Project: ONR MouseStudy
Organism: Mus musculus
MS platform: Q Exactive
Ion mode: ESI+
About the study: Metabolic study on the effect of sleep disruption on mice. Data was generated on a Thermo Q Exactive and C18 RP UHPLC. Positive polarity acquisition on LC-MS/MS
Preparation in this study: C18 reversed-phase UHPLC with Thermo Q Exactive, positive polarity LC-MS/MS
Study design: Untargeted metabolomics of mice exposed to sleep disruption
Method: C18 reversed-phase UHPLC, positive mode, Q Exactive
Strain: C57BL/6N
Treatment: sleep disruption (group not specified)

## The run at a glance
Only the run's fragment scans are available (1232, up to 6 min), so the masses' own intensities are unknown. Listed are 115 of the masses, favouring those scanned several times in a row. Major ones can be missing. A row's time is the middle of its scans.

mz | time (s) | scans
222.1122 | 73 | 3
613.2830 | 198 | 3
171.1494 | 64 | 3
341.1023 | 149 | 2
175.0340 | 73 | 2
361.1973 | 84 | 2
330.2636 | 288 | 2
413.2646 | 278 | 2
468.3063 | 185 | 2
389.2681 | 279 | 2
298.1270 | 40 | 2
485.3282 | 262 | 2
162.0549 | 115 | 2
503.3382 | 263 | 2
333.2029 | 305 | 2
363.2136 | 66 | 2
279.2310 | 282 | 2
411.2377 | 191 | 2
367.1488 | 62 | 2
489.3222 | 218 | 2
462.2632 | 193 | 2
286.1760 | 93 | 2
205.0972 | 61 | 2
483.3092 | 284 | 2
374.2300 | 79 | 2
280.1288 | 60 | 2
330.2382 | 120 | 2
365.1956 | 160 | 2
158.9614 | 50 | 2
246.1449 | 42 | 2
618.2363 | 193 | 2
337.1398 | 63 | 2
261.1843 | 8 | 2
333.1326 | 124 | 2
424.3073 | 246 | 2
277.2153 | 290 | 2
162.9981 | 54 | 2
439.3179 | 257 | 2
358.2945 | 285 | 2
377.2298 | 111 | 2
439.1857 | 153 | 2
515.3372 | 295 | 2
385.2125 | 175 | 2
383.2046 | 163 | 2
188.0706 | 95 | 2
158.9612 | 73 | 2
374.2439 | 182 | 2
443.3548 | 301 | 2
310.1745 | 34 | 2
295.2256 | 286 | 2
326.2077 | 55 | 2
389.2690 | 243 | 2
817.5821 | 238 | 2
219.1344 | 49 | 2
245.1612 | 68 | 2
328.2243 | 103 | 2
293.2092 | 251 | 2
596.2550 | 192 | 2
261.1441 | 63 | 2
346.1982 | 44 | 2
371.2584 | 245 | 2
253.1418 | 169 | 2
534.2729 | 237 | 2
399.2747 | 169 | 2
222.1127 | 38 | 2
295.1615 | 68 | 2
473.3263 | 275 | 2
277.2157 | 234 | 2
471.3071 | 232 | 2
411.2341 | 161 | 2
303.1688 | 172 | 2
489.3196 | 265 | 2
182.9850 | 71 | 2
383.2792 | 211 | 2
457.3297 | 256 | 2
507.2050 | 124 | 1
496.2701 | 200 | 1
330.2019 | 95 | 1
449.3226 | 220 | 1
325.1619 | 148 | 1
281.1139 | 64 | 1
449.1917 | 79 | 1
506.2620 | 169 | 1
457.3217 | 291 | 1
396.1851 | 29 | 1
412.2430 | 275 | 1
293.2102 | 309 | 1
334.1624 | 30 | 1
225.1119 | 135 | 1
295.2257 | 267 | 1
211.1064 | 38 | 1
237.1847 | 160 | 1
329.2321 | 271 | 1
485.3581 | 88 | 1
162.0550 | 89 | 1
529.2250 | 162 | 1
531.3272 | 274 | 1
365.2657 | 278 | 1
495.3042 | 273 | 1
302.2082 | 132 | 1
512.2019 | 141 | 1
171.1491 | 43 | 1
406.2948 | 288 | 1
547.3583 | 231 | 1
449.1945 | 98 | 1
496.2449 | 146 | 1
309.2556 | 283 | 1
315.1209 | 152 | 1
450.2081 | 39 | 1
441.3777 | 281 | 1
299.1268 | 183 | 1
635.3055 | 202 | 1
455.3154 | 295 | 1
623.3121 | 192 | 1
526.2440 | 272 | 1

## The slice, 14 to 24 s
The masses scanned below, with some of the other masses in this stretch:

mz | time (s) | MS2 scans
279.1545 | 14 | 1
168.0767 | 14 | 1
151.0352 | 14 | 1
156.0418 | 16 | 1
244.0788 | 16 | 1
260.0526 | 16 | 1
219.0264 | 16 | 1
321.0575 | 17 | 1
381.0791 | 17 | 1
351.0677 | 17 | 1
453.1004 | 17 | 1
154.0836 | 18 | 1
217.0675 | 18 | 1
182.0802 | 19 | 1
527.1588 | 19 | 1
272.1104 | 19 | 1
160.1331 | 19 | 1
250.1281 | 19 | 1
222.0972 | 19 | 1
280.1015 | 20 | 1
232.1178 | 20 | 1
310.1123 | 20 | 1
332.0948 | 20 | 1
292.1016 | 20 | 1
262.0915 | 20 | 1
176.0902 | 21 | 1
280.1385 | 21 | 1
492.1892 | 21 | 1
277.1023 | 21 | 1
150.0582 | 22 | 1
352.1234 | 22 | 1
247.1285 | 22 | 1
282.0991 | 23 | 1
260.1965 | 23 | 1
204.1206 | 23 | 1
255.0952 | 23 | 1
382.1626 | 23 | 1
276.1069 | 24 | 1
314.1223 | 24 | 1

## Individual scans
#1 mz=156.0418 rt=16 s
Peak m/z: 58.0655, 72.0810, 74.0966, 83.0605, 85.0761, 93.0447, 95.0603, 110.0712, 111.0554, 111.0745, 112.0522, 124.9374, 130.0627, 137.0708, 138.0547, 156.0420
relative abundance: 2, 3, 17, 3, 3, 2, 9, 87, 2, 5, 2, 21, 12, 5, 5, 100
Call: Tentative composition C3H11NO4P+. The call may need more than this one scan. Much of the strong signal is not assigned to this ion.

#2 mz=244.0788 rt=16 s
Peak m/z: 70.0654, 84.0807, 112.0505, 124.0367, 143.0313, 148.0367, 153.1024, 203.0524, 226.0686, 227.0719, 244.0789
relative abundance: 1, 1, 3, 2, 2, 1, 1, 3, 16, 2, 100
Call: Tentatively N-acetylglucosamine, CC(=O)NC1C(O)OC(CO)C(O)C1O or a related isomer (C8H15NO6, [M+Na]+). Class: Organooxygen compounds.
Annotated peaks: 70.0654 C4H8N+; 124.0367 C4H7NNaO2+; 143.0313 C4H8NaO4+; 203.0524 C6H12NaO6+ (C2H3N lost); 226.0686 C8H13NNaO5+ (H2O lost); 244.0789 C8H15NNaO6+ precursor
Candidates for C8H15NO6 [M+Na]+, with the chance of each: N-acetylglucosamine, CC(=O)NC1C(O)OC(CO)C(O)C1O 36%; N-Acetyl-D-Mannosamine, CC(=O)NC(C=O)C(O)C(O)C(O)CO 12%; other 52%

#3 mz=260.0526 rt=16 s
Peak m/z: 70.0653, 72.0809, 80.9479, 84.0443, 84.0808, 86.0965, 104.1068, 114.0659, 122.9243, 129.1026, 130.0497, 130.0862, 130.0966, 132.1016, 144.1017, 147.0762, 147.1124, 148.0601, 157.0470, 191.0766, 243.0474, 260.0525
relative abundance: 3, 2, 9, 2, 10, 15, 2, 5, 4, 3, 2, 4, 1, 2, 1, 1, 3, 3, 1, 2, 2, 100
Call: Elutes with scan 2, and the two masses fit one molecule, C8H15NO6, as [M+Na]+ there and [M+K]+ here. [M+K]+ of C8H15NO6; probably N-acetylglucosamine, CC(=O)NC1C(O)OC(CO)C(O)C1O or a near isomer. This ion alone may not settle the call.
Annotated peaks: 70.0653 C4H8N+; 72.0809 C4H10N+; 84.0443 C4H6NO+; 84.0808 C5H10N+; 86.0965 C5H12N+; 104.1068 C5H14NO+; 130.0497 C5H8NO3+; 130.0862 C6H12NO2+; 132.1016 C6H14NO2+; 148.0601 C5H10NO4+; 260.0525 C8H15KNO6+ precursor

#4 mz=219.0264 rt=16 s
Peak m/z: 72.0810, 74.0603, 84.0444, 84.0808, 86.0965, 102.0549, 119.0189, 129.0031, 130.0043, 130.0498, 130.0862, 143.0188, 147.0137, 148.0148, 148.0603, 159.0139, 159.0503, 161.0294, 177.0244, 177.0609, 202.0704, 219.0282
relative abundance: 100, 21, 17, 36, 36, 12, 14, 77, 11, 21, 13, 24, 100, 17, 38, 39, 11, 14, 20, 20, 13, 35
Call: Low-mass fragments fit 130.0498 C5H8NO3+, 102.0549 C4H8NO2+, 84.0444 C4H6NO+, 74.0603 C3H8NO+. Possible markers: 84.0444 (glutamate or glutamine fragment).

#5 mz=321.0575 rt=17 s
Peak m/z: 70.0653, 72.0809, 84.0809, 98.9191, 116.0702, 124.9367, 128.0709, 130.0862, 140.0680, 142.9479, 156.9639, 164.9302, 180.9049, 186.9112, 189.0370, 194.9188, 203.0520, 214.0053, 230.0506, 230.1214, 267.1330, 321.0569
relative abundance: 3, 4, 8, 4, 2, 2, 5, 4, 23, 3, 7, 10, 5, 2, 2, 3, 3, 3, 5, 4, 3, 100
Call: Low-mass fragments fit 116.0702 C5H10NO2+, 84.0809 C5H10N+, 72.0809 C4H10N+, 70.0653 C4H8N+. Possible markers: 84.0809 (lysine or pipecolate immonium), 70.0653 (proline immonium).

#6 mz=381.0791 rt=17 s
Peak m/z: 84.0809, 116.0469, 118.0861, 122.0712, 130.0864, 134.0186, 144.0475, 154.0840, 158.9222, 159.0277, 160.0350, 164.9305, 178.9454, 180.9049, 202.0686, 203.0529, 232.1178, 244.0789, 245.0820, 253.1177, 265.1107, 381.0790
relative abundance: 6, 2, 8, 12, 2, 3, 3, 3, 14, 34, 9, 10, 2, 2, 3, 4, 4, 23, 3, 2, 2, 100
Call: Low-mass fragments fit 130.0864 C6H12NO2+, 118.0861 C5H12NO2+, 84.0809 C5H10N+. Possible markers: 84.0809 (lysine or pipecolate immonium).

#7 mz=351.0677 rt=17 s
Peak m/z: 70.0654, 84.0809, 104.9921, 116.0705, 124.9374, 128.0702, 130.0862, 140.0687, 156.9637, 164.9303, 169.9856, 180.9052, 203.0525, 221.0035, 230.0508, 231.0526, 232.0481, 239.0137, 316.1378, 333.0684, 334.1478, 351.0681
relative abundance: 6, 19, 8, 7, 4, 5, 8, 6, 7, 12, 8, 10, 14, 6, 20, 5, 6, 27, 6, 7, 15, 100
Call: Low-mass fragments fit 116.0705 C5H10NO2+, 84.0809 C5H10N+, 70.0654 C4H8N+. Possible markers: 84.0809 (lysine or pipecolate immonium), 70.0654 (proline immonium).

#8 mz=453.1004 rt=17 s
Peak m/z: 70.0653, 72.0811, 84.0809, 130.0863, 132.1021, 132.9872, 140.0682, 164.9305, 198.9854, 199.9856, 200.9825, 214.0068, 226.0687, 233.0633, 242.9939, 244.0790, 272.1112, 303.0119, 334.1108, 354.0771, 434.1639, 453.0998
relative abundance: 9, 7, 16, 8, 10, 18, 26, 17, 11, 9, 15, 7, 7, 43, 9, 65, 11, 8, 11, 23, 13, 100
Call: Tentatively glycerol-3-phosphoethanolamine, NCCOP(=O)(O)OCC(O)CO or a related isomer (C5H14NO6P, [2M+Na]+). This ion alone may not settle the call.
Annotated peaks: 70.0653 C4H8N+; 72.0811 C4H10N+; 84.0809 C5H10N+; 130.0863 C6H12NO2+; 132.1021 C6H14NO2+; 132.9872 C2HN2O5+; 199.9856 CH9NNaO5P2+; 453.0998 C10H28N2NaO12P2+ precursor

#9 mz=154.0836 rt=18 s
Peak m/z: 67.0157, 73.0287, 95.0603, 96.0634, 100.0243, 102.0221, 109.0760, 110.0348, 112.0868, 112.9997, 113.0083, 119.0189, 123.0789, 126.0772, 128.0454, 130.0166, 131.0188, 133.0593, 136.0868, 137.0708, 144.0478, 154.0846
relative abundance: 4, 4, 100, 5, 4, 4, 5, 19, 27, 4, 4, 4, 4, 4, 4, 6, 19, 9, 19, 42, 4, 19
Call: Tentative composition C6H13NNaO2+. The call may need more than this one scan.

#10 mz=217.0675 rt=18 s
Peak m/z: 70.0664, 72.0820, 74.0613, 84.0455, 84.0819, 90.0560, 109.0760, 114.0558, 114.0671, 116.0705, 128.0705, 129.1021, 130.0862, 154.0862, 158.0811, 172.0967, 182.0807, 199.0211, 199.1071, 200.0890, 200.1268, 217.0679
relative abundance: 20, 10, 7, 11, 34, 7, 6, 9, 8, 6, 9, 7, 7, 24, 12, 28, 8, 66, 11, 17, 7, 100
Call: Unassigned.

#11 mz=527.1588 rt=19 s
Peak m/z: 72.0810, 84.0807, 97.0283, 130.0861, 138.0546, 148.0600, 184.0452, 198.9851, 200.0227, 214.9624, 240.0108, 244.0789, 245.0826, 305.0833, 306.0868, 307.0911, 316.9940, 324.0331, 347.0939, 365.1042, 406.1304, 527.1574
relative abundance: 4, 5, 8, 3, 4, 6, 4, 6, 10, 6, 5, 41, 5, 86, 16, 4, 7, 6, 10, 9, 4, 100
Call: Ion formula C18H32NaO16+; adduct and structure open. Class: Organooxygen compounds. This scan alone may not settle the call.
Annotated peaks: 97.0283 C5H5O2+; 198.9851 C5H4NaO7+; 305.0833 C10H18NaO9+; 347.0939 C12H20NaO10+; 365.1042 C12H22NaO11+; 527.1574 C18H32NaO16+ precursor

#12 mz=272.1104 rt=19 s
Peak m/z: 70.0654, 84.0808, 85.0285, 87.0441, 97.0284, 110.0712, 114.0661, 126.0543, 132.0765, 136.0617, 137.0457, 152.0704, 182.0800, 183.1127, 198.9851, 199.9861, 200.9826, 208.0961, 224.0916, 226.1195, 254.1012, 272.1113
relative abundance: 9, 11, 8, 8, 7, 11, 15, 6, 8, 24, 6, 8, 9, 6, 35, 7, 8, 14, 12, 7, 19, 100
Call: Ion formula C10H19NNaO6+; adduct and structure open. This ion alone may not settle the call.

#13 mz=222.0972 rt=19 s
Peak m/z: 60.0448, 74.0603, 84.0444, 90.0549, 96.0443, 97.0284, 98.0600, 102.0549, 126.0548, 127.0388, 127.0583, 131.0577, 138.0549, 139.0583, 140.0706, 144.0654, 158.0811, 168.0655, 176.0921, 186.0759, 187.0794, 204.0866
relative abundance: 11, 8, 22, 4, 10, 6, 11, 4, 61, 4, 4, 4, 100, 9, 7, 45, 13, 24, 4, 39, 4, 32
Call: Elutes with scan 3, and together they fit one molecule, C8H15NO6, as [M+K]+ there and [M+H]+ here. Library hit: N-acetylglucosamine; C8H15NO6; [M+H]+; OC1OC(CO)C(O)C(O)C1NC(C)=O. Alternative with the same formula: N-Acetyl-D-Mannosamine (CC(=O)NC(C=O)C(O)C(O)C(O)CO).
Annotated peaks: 60.0448 C2H6NO+; 84.0444 C4H6NO+; 96.0443 C5H6NO+; 97.0284 C5H5O2+; 98.0600 C5H8NO+; 126.0548 C6H8NO2+; 127.0388 C6H7O3+; 138.0549 C7H8NO2+; 140.0706 C7H10NO2+; 144.0654 C6H10NO3+ (C2H6O3 lost); 168.0655 C8H10NO3+ (3 H2O lost); 186.0759 C8H12NO4+ (2 H2O lost); 204.0866 C8H14NO5+ (H2O lost)

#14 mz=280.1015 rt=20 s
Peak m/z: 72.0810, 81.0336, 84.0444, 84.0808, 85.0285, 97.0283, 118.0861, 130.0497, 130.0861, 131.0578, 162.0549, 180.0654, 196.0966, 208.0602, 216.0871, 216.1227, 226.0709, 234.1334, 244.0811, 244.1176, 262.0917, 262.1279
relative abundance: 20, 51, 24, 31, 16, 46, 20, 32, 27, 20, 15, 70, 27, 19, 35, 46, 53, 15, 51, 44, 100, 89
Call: C10H18NO8+; most likely C10H17NO8 as [M+H]+. No structure assigned. This scan alone may not settle the call.
Annotated peaks: 72.0810 C4H10N+; 81.0336 C5H5O+; 84.0444 C4H6NO+; 84.0808 C5H10N+; 85.0285 C4H5O2+; 97.0283 C5H5O2+; 118.0861 C5H12NO2+; 130.0497 C5H8NO3+; 130.0861 C6H12NO2+; 162.0549 C9H8NO2+; 180.0654 C9H10NO3+; 208.0602 C10H10NO4+; 216.0871 C9H14NO5+ (CH2O2 + H2O lost); 226.0709 C10H12NO5+ (3 H2O lost); 244.0811 C10H14NO6+ (2 H2O lost); 262.0917 C10H16NO7+ (H2O lost)
Candidates for C10H17NO8 [M+H]+, with the chance of each: O=C(O)CCC(NCC1(O)OCC(O)C1O)C(=O)O (in silico) 5%; O=C(O)CCC(NCC(=O)C(O)C(O)CO)C(=O)O (in silico) 3%; NC(CCC(=O)O)C(=O)OCC1OC(O)C(O)C1O 3%; other 89%

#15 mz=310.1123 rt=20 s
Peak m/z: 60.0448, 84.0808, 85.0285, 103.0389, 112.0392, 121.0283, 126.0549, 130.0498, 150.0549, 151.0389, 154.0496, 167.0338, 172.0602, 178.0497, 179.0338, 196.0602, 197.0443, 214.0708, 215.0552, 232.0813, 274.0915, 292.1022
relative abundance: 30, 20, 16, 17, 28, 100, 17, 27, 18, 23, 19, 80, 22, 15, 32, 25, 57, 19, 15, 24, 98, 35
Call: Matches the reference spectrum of N-acetylneuraminate. Formula C11H19NO9, ion [M+H]+, structure CC(O)=NC1C(O)CC(O)(C(=O)O)OC1C(O)C(O)CO. Could also be Aceneuramic acid (CC(=O)NC(C(O)CC(=O)C(=O)O)C(O)C(O)C(O)CO).
Annotated peaks: 60.0448 C2H6NO+; 85.0285 C4H5O2+; 103.0389 C4H7O3+; 112.0392 C5H6NO2+; 121.0283 C7H5O2+; 126.0549 C6H8NO2+; 130.0498 C5H8NO3+; 150.0549 C8H8NO2+; 151.0389 C8H7O3+; 154.0496 C7H8NO3+; 167.0338 C8H7O4+; 172.0602 C7H10NO4+; 178.0497 C9H8NO3+; 179.0338 C9H7O4+; 196.0602 C9H10NO4+; 197.0443 C9H9O5+; 214.0708 C9H12NO5+; 215.0552 C9H11O6+; 232.0813 C9H14NO6+ (C2H6O3 lost); 274.0915 C11H16NO7+ (2 H2O lost); 292.1022 C11H18NO8+ (H2O lost)

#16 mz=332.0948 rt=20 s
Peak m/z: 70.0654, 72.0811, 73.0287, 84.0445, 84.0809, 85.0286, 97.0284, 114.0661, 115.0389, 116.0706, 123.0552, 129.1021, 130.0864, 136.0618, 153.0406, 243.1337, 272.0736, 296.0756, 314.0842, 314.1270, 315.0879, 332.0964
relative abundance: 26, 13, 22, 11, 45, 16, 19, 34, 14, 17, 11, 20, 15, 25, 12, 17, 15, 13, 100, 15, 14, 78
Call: Comes out with scan 15, and together they fit one molecule, C11H19NO9, as [M+H]+ there and [M+Na]+ here. [M+Na]+ of C11H19NO9; probably N-acetylneuraminate, CC(=O)NC1C(O)CC(O)(C(=O)O)OC1C(O)C(O)CO or a near isomer.
Annotated peaks: 70.0654 C4H8N+; 72.0811 C4H10N+; 73.0287 C3H5O2+; 84.0445 C4H6NO+; 84.0809 C5H10N+; 85.0286 C4H5O2+; 97.0284 C5H5O2+; 115.0389 C5H7O3+; 116.0706 C5H10NO2+; 130.0864 C6H12NO2+; 272.0736 C9H15NNaO7+ (C2H4O2 lost); 314.0842 C11H17NNaO8+ (H2O lost); 332.0964 C11H19NNaO9+ precursor
Candidates for C11H19NO9 [M+Na]+, with the chance of each: N-acetylneuraminate, CC(=O)NC1C(O)CC(O)(C(=O)O)OC1C(O)C(O)CO 30%; Aceneuramic acid, CC(=O)NC(C(O)CC(=O)C(=O)O)C(O)C(O)C(O)CO 9%; CC(=O)NC1C(O)CC(O)(C(=O)O)OC(C(O)CO)C1O 8%; CN(C=O)C1C(O)CC(O)(C(=O)O)OC1C(O)C(O)CO 6%; CC(=O)NC1C(O)CC(O)(C(=O)O)OC(CO)C(O)C1O 5%; other 42%

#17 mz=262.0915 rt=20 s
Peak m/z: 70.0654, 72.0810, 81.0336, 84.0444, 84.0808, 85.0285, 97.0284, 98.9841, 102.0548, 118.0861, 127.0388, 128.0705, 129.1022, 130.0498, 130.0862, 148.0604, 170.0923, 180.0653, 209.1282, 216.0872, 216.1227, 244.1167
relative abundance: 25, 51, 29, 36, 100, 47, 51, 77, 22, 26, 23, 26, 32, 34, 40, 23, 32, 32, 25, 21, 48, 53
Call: Elutes with scan 14, and the two masses fit one molecule, C10H17NO8, as [M+H]+ there and [M+H-H2O]+ here. The ion is then C10H16NO7+.
Annotated peaks: 70.0654 C4H8N+; 72.0810 C4H10N+; 81.0336 C5H5O+; 84.0444 C4H6NO+; 84.0808 C5H10N+; 85.0285 C4H5O2+; 97.0284 C5H5O2+; 102.0548 C4H8NO2+; 118.0861 C5H12NO2+; 127.0388 C6H7O3+; 128.0705 C6H10NO2+; 130.0498 C5H8NO3+; 130.0862 C6H12NO2+; 148.0604 C5H10NO4+; 180.0653 C9H10NO3+; 216.0872 C9H14NO5+ (CH2O2 lost)

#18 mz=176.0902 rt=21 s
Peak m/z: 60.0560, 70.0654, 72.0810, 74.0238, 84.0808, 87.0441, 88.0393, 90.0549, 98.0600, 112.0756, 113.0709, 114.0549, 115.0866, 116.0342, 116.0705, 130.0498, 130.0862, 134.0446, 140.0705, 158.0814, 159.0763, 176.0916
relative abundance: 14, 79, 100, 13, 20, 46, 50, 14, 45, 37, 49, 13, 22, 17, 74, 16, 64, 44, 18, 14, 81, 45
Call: C7H14NO4+; most likely C7H13NO4 as [M+H]+. No structure assigned.
Annotated peaks: 70.0654 C4H8N+; 72.0810 C4H10N+; 74.0238 C2H4NO2+; 84.0808 C5H10N+ (C2H4O4 lost); 87.0441 C4H7O2+ (C3H7NO2 lost); 88.0393 C3H6NO2+ (C4H8O2 lost); 90.0549 C3H8NO2+ (C4H6O2 lost); 98.0600 C5H8NO+ (C2H6O3 lost); 112.0756 C6H10NO+ (CH2O2 + H2O lost); 114.0549 C5H8NO2+ (C2H6O2 lost); 116.0342 C4H6NO3+ (C3H8O lost); 116.0705 C5H10NO2+ (C2H4O2 lost); 130.0498 C5H8NO3+ (C2H6O lost); 130.0862 C6H12NO2+ (CH2O2 lost); 134.0446 C4H8NO4+ (C3H6 lost); 140.0705 C7H10NO2+ (2 H2O lost); 158.0814 C7H12NO3+ (H2O lost); 176.0916 C7H14NO4+ precursor

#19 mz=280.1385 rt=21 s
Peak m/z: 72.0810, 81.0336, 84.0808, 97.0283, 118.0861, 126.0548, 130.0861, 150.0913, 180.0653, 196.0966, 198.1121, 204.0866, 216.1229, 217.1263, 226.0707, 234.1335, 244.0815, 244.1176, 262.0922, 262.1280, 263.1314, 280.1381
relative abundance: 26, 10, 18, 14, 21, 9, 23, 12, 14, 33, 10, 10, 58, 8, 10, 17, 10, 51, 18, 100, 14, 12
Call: C11H22NO7+; most likely C11H21NO7 as [M+H]+. No structure assigned.
Annotated peaks: 72.0810 C4H10N+; 81.0336 C5H5O+; 84.0808 C5H10N+; 97.0283 C5H5O2+; 118.0861 C5H12NO2+; 126.0548 C6H8NO2+; 130.0861 C6H12NO2+; 150.0913 C9H12NO+; 180.0653 C9H10NO3+; 196.0966 C10H14NO3+; 198.1121 C10H16NO3+; 204.0866 C8H14NO5+ (C3H8O2 lost); 216.1229 C10H18NO4+ (CH2O2 + H2O lost); 234.1335 C10H20NO5+ (CH2O2 lost); 244.1176 C11H18NO5+ (2 H2O lost); 262.1280 C11H20NO6+ (H2O lost); 280.1381 C11H22NO7+ precursor
Candidates for C11H21NO7 [M+H]+, with the chance of each: N-(1-Deoxy-1-fructosyl)valine, CC(C)C(NCC1(O)OC(CO)C(O)C1O)C(=O)O 15%; CC(C)C(NCC(=O)C(O)C(O)C(O)CO)C(=O)O 8%; N-(1-deoxy-fructopyranos-1-yl)-valine betaine, CC(C)C(NCC1(O)OCC(O)C(O)C1O)C(=O)O 7%; other 70%

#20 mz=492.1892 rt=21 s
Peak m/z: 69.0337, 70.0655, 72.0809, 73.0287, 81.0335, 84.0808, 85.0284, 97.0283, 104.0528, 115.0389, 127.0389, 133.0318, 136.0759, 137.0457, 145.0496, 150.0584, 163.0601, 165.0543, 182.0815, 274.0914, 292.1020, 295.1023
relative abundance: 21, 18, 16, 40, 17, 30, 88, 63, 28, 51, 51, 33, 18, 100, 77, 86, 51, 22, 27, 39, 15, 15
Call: Low-mass fragments fit 136.0759 C8H10NO+, 115.0389 C5H7O3+, 85.0284 C4H5O2+, 84.0808 C5H10N+, 73.0287 C3H5O2+, 72.0809 C4H10N+, 70.0655 C4H8N+, 69.0337 C4H5O+. Possible markers: 136.0759 (tyrosine immonium), 84.0808 (lysine or pipecolate immonium), 70.0655 (proline immonium).

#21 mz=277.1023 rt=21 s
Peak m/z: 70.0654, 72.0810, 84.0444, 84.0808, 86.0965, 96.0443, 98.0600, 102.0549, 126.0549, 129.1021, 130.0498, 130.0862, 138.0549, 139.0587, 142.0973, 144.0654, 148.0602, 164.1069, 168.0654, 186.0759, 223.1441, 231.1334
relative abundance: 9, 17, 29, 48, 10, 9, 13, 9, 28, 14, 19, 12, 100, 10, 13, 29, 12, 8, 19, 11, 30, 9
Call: C10H17N2O7+; most likely C10H16N2O7 as [M+H]+. No structure assigned.
Annotated peaks: 70.0654 C4H8N+; 72.0810 C4H10N+; 84.0444 C4H6NO+; 84.0808 C5H10N+; 86.0965 C5H12N+; 96.0443 C5H6NO+; 98.0600 C5H8NO+; 102.0549 C4H8NO2+; 126.0549 C6H8NO2+; 129.1021 C6H13N2O+; 130.0498 C5H8NO3+; 130.0862 C6H12NO2+; 138.0549 C7H8NO2+; 144.0654 C6H10NO3+; 148.0602 C5H10NO4+; 168.0654 C8H10NO3+; 186.0759 C8H12NO4+ (C2H5NO3 lost)
Candidates for C10H16N2O7 [M+H]+, with the chance of each: .gamma.-Glutamyl-L-glutamic Acid, NC(CCC(=O)NC(CCC(=O)O)C(=O)O)C(=O)O 10%; Glu-glu, NC(CCC(=O)O)C(=O)NC(CCC(=O)O)C(=O)O 3%; other 87%

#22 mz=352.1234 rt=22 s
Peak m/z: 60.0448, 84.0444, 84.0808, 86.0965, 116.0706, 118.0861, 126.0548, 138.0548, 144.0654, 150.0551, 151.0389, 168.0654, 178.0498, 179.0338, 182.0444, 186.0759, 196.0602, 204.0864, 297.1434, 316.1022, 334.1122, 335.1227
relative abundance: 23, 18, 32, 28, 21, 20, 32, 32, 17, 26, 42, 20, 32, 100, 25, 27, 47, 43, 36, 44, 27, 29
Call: Ion formula C13H22NO10+; adduct and structure open.
Annotated peaks: 60.0448 C2H6NO+; 84.0444 C4H6NO+; 84.0808 C5H10N+; 86.0965 C5H12N+; 116.0706 C5H10NO2+; 118.0861 C5H12NO2+; 126.0548 C6H8NO2+; 138.0548 C7H8NO2+; 144.0654 C6H10NO3+; 150.0551 C8H8NO2+; 151.0389 C8H7O3+; 168.0654 C8H10NO3+; 178.0498 C9H8NO3+; 179.0338 C9H7O4+; 182.0444 C8H8NO4+; 186.0759 C8H12NO4+; 204.0864 C8H14NO5+; 316.1022 C13H18NO8+ (2 H2O lost); 334.1122 C13H20NO9+ (H2O lost); 335.1227 C13H21NO9+•

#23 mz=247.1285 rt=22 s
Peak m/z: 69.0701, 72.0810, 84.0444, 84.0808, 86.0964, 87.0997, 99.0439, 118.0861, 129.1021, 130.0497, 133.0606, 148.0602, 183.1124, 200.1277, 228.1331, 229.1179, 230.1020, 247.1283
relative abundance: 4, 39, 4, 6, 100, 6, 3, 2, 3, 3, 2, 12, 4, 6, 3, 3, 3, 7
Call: C10H19N2O5+; most likely C10H18N2O5 as [M+H]+. No structure assigned.
Annotated peaks: 72.0810 C4H10N+; 84.0444 C4H6NO+; 84.0808 C5H10N+; 86.0964 C5H12N+; 148.0602 C5H10NO4+ (C5H9NO lost); 183.1124 C9H15N2O2+ (CH2O2 + H2O lost); 247.1283 C10H19N2O5+ precursor
Candidates for C10H18N2O5 [M+H]+, with the chance of each: Ile-Asp, CCC(C)C(N)C(=O)NC(CC(=O)O)C(=O)O 13%; Leu-Asp, CC(C)CC(N)C(=O)NC(CC(=O)O)C(=O)O 11%; Asp-Ile, CCC(C)C(NC(=O)C(N)CC(=O)O)C(=O)O 7%; other 69%

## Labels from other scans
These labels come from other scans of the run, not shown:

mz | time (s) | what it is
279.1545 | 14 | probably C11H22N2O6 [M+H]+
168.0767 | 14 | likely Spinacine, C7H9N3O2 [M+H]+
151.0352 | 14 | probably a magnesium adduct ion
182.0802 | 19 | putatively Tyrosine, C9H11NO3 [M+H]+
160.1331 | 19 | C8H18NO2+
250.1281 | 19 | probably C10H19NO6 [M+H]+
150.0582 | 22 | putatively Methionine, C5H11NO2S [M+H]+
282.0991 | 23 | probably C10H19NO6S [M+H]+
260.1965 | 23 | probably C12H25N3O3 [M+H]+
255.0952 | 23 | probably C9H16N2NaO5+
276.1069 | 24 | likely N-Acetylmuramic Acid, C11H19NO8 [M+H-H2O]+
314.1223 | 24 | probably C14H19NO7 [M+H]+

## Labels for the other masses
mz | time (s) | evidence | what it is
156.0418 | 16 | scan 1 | tentatively C3H11NO4P+ (the spectrum may be mixed)
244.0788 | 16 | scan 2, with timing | probably [M+Na]+ of the molecule that gives 222.0972 (putatively N-acetylglucosamine or an isomer)
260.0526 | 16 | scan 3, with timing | probably [M+K]+ of the molecule that gives 222.0972 (putatively N-acetylglucosamine or an isomer)
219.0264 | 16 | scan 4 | not assigned
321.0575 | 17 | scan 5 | not assigned
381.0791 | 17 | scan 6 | not assigned
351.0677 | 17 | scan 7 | not assigned
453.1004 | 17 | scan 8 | tentatively glycerol-3-phosphoethanolamine or an isomer, C5H14NO6P [2M+Na]+
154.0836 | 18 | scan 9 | tentatively C6H13NNaO2+
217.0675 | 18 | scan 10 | not assigned
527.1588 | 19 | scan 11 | probably C18H32NaO16+
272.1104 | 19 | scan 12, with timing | probably [M+Na]+ of the molecule that gives 250.1281 (C10H19NO6)
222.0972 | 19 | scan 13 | putatively N-acetylglucosamine or an isomer, C8H15NO6 [M+H]+
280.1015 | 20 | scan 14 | probably C10H17NO8 [M+H]+
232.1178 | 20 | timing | probably [M+H-H2O]+ of the molecule that gives 250.1281 (C10H19NO6)
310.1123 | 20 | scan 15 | putatively N-acetylneuraminate or an isomer, C11H19NO9 [M+H]+
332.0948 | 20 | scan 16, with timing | probably [M+Na]+ of the molecule that gives 310.1123 (putatively N-acetylneuraminate or an isomer)
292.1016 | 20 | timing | probably [M+H-H2O]+ of the molecule that gives 310.1123 (putatively N-acetylneuraminate or an isomer)
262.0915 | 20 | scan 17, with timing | probably [M+H-H2O]+ of the molecule that gives 280.1015 (C10H17NO8)
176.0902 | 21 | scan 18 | probably C7H13NO4 [M+H]+
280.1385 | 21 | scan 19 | probably C11H21NO7 [M+H]+
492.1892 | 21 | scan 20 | not assigned
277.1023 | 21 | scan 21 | probably C10H16N2O7 [M+H]+
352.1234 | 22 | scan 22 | C13H22NO10+
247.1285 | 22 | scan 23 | probably C10H18N2O5 [M+H]+
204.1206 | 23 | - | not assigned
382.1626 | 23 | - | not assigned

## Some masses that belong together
- At 19 s, 3 masses probably come from one molecule, C10H19NO6: 250.1281 [M+H]+, 272.1104 [M+Na]+ and 232.1178 [M+H-H2O]+.
- At 19 s, 3 masses probably come from one molecule, putatively N-acetylglucosamine or an isomer (C8H15NO6): 222.0972 [M+H]+, 244.0788 [M+Na]+ and 260.0526 [M+K]+.
- At 20 s, 2 masses probably come from one molecule, C10H17NO8: 280.1015 [M+H]+ and 262.0915 [M+H-H2O]+.
- At 20 s, 3 masses probably come from one molecule, putatively N-acetylneuraminate or an isomer (C11H19NO9): 310.1123 [M+H]+, 332.0948 [M+Na]+ and 292.1016 [M+H-H2O]+.